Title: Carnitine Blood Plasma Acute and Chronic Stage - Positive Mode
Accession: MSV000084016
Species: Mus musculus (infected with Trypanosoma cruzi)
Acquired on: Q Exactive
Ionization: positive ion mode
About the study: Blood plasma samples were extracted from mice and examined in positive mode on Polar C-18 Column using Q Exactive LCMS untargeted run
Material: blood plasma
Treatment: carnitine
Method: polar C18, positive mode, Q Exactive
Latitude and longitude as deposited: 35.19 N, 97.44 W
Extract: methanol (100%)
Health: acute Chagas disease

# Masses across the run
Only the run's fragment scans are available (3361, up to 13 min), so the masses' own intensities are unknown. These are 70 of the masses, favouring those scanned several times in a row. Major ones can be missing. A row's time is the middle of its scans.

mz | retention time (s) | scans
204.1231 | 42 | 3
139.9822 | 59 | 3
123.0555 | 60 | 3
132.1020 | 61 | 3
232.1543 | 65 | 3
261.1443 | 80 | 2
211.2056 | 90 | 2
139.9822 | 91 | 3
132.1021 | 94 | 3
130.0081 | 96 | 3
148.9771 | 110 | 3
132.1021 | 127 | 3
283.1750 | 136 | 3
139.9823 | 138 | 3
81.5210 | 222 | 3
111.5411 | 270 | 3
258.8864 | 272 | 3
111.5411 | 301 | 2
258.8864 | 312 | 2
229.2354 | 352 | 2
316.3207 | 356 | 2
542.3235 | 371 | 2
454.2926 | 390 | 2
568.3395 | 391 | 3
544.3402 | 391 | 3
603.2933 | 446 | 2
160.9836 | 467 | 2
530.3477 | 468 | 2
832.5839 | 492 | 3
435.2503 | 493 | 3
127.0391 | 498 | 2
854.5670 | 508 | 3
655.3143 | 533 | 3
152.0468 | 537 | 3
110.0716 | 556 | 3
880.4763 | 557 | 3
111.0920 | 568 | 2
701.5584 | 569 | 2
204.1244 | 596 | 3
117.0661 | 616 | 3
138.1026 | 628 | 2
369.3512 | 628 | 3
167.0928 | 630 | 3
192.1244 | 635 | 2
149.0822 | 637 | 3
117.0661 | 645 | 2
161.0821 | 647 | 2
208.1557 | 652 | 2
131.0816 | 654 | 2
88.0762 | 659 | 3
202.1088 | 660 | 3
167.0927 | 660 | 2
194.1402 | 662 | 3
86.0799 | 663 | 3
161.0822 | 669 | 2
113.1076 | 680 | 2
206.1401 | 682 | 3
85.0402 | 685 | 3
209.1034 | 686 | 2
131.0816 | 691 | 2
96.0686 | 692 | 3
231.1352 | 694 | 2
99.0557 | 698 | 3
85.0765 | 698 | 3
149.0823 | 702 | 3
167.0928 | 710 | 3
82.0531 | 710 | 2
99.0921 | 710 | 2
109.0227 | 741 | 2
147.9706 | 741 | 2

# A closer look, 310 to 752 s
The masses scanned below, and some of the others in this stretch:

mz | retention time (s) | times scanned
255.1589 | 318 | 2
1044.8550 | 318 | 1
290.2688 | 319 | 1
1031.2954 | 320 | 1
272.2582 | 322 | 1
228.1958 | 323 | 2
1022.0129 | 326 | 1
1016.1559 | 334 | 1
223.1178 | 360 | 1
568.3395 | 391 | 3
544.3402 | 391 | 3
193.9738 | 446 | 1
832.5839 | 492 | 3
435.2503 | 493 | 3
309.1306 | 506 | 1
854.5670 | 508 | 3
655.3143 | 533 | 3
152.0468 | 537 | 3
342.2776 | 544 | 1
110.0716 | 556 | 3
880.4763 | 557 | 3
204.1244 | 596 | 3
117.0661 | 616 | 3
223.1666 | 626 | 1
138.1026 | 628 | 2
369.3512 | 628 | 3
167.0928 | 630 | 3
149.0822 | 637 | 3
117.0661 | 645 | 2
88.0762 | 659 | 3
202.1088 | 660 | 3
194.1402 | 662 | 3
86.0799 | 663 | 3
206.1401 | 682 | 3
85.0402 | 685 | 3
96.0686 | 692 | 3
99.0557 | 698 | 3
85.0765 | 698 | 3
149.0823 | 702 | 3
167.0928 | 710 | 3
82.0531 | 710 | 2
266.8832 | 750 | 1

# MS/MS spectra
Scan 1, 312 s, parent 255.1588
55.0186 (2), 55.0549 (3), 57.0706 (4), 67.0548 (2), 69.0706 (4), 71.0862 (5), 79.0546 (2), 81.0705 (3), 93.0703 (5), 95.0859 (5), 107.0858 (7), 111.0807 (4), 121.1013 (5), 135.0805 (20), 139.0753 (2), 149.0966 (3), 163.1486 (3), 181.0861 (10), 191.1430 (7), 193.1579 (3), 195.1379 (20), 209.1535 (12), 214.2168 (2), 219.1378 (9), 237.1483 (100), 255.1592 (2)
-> Fragment formulas: 237.1483 C14H21O3+, 135.0805 C9H11O+. C14H23O4+; most likely C14H22O4 as [M+H]+. No structure assigned. Confidence 0.88.

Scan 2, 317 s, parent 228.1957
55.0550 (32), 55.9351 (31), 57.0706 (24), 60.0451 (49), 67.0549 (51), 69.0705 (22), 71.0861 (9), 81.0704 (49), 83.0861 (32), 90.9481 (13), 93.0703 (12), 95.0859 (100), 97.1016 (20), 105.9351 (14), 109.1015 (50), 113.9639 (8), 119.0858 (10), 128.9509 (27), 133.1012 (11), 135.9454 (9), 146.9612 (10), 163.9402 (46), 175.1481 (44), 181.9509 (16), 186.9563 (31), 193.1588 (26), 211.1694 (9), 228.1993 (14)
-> Assigned product ions: 175.1481 C13H19+, 109.1015 C8H13+, 95.0859 C7H11+, 81.0704 C6H9+, 67.0549 C5H7+, 60.0451 C2H6NO+. Precursor ion composition C13H26NO2+; no structure assigned.

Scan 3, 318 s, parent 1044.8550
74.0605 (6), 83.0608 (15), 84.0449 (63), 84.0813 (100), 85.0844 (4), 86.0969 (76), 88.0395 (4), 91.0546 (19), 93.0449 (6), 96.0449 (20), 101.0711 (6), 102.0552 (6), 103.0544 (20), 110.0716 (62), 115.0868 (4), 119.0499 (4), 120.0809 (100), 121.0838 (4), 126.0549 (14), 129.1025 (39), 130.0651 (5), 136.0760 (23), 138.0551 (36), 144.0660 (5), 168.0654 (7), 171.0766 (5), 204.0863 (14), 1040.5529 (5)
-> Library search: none. Formula: undetermined. Fragments with one fitting formula: 120.0809 C8H10N+, 110.0716 C5H8N3+, 86.0969 C5H12N+, 84.0813 C5H10N+, 84.0449 C4H6NO+. Commonly read as 120.0809 (phenylalanine immonium), 110.0716 (histidine immonium), 86.0969 (leucine or isoleucine immonium), though other structures fit.

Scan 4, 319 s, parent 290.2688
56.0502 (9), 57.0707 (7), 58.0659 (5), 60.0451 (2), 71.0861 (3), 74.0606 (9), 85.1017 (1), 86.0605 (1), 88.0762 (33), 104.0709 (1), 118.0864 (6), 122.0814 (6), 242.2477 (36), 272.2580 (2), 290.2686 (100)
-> Assigned ions: 242.2477 C15H32NO+, 118.0864 C5H12NO2+, 88.0762 C4H10NO+, 74.0606 C3H8NO+, 57.0707 C4H9+, 56.0502 C3H6N+. Ion formula C16H36NO3+; adduct and structure open. Confidence 0.99. Class: Organonitrogen compounds.

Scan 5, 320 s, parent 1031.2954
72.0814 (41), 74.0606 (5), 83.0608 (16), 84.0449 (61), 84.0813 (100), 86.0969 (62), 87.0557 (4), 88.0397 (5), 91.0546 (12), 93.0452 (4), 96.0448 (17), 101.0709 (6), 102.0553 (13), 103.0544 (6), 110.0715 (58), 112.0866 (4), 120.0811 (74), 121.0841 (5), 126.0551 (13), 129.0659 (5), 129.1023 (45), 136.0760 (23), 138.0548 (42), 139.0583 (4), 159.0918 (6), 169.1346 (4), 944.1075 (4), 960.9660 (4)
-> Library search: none. Formula: undetermined. Fragments with one fitting formula: 120.0811 C8H10N+, 110.0715 C5H8N3+, 86.0969 C5H12N+, 84.0813 C5H10N+, 84.0449 C4H6NO+. Commonly read as 120.0811 (phenylalanine immonium), 110.0715 (histidine immonium), 86.0969 (leucine or isoleucine immonium), though other structures fit.

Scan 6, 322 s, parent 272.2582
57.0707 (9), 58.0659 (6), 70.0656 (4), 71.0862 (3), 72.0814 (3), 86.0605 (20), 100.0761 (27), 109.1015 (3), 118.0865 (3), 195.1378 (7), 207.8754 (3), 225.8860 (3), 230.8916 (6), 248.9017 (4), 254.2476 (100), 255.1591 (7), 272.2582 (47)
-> Fragments: 254.2476 C16H32NO+, 100.0761 C5H10NO+, 86.0605 C4H8NO+. Ion formula C16H34NO2+; adduct and structure open. Confidence 1.00.

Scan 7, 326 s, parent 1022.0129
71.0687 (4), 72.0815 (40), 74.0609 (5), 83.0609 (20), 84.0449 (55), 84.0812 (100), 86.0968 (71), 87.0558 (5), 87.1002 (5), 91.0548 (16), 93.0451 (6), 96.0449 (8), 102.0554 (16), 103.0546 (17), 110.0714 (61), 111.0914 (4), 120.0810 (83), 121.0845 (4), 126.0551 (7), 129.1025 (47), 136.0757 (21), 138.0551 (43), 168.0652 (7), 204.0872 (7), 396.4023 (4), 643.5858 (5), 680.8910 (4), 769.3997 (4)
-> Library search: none. Formula: undetermined. Fragments with one fitting formula: 120.0810 C8H10N+, 110.0714 C5H8N3+, 86.0968 C5H12N+, 84.0812 C5H10N+, 84.0449 C4H6NO+. Commonly read as 120.0810 (phenylalanine immonium), 110.0714 (histidine immonium), 86.0968 (leucine or isoleucine immonium), though other structures fit.

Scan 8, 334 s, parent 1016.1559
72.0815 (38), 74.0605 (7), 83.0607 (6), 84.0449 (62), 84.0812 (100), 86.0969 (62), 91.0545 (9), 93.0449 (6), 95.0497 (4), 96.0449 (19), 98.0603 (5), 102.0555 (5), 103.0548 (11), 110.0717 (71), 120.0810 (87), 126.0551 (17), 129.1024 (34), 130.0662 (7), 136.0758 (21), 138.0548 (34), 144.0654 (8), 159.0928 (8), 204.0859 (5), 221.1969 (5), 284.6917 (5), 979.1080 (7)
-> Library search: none. Formula: undetermined. Fragments with one fitting formula: 120.0810 C8H10N+, 110.0717 C5H8N3+, 86.0969 C5H12N+, 84.0812 C5H10N+, 84.0449 C4H6NO+. Commonly read as 120.0810 (phenylalanine immonium), 110.0717 (histidine immonium), 86.0969 (leucine or isoleucine immonium), though other structures fit.

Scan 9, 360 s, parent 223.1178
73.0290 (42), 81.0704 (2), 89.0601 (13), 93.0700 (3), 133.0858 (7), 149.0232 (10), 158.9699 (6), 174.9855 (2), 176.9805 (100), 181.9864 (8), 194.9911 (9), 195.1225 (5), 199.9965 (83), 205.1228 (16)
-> Fragments: 133.0858 C6H13O3+, 89.0601 C4H9O2+, 73.0290 C3H5O2+. Ion formula C9H19O6+; adduct and structure open. Some main peaks are unassigned, so the spectrum may be mixed.

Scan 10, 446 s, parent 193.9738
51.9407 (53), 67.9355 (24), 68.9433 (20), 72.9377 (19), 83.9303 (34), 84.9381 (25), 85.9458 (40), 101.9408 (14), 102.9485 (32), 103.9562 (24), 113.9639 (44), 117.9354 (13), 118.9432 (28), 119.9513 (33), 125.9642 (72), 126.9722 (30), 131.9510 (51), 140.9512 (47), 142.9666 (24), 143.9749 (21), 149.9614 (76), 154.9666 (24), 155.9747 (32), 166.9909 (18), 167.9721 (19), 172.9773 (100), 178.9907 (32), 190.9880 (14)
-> Reads as inorganic or metal-containing ion. Confidence 0.80.

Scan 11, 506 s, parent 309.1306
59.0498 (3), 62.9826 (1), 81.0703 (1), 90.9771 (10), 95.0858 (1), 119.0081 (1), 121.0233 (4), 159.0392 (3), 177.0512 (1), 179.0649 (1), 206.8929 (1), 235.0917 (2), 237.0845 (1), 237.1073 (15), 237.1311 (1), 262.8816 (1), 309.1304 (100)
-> Ion formula C14H22NaO6+; adduct and structure open. Another ion of the same compound would help confirm this.

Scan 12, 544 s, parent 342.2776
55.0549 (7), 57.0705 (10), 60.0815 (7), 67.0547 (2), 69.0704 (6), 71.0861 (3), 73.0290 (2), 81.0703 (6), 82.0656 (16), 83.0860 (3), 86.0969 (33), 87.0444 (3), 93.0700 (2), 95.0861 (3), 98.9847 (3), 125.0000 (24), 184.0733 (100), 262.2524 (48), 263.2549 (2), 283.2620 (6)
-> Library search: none. Formula: undetermined. Fragments with one fitting formula: 86.0969 C5H12N+, 82.0656 C5H8N+, 60.0815 C3H10N+, 57.0705 C4H9+, 55.0549 C4H7+.

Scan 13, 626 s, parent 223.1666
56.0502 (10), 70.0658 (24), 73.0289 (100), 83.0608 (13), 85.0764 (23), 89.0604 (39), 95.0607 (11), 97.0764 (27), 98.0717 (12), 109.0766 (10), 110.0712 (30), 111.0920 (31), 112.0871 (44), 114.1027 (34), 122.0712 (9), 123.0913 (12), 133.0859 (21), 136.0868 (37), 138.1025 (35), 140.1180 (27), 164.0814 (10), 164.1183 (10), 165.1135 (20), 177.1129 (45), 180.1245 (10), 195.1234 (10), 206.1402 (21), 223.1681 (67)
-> Ion formula C10H19N6+; adduct and structure open. Another ion of the same compound would help confirm this. Confidence 0.90.

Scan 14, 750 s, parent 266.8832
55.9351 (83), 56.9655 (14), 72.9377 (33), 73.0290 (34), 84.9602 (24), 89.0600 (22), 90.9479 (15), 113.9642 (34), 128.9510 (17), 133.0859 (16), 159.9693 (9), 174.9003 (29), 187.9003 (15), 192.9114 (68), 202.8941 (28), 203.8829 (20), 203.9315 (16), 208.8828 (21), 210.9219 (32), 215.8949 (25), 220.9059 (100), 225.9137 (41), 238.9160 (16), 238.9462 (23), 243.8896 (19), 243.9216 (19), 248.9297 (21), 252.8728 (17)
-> Reads as inorganic or metal-containing ion. Confidence 0.65.

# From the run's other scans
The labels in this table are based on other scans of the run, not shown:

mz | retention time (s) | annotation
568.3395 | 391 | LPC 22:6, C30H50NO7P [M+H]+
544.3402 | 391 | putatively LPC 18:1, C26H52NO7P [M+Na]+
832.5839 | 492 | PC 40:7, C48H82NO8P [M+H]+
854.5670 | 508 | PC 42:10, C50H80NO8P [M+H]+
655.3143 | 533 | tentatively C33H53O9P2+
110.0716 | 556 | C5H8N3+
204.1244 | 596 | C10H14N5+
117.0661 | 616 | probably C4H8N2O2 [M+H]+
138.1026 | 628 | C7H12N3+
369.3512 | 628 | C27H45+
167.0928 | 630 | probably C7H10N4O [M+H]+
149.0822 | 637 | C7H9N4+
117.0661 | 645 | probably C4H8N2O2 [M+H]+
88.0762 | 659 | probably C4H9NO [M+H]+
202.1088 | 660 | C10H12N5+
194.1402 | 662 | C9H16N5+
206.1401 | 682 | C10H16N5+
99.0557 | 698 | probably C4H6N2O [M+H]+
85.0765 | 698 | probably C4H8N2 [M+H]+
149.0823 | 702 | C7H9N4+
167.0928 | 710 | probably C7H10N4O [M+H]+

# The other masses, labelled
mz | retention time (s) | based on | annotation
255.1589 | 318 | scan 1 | probably C14H22O4 [M+H]+
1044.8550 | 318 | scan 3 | not assigned
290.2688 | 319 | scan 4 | C16H36NO3+
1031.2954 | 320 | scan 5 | not assigned
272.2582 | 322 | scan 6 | C16H34NO2+
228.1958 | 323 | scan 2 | C13H26NO2+
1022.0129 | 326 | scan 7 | not assigned
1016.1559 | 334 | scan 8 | not assigned
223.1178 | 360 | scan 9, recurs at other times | probably C9H19O6+ (the spectrum may be mixed) (perhaps background, or a peak's tail)
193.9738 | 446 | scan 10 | probably an inorganic or metal-containing ion
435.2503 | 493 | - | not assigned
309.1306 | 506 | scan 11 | probably C14H22NaO6+
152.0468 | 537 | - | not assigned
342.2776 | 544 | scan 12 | not assigned
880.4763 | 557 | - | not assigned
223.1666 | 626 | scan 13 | probably C10H19N6+
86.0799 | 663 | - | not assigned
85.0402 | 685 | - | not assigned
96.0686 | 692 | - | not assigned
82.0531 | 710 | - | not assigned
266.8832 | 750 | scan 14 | probably an inorganic or metal-containing ion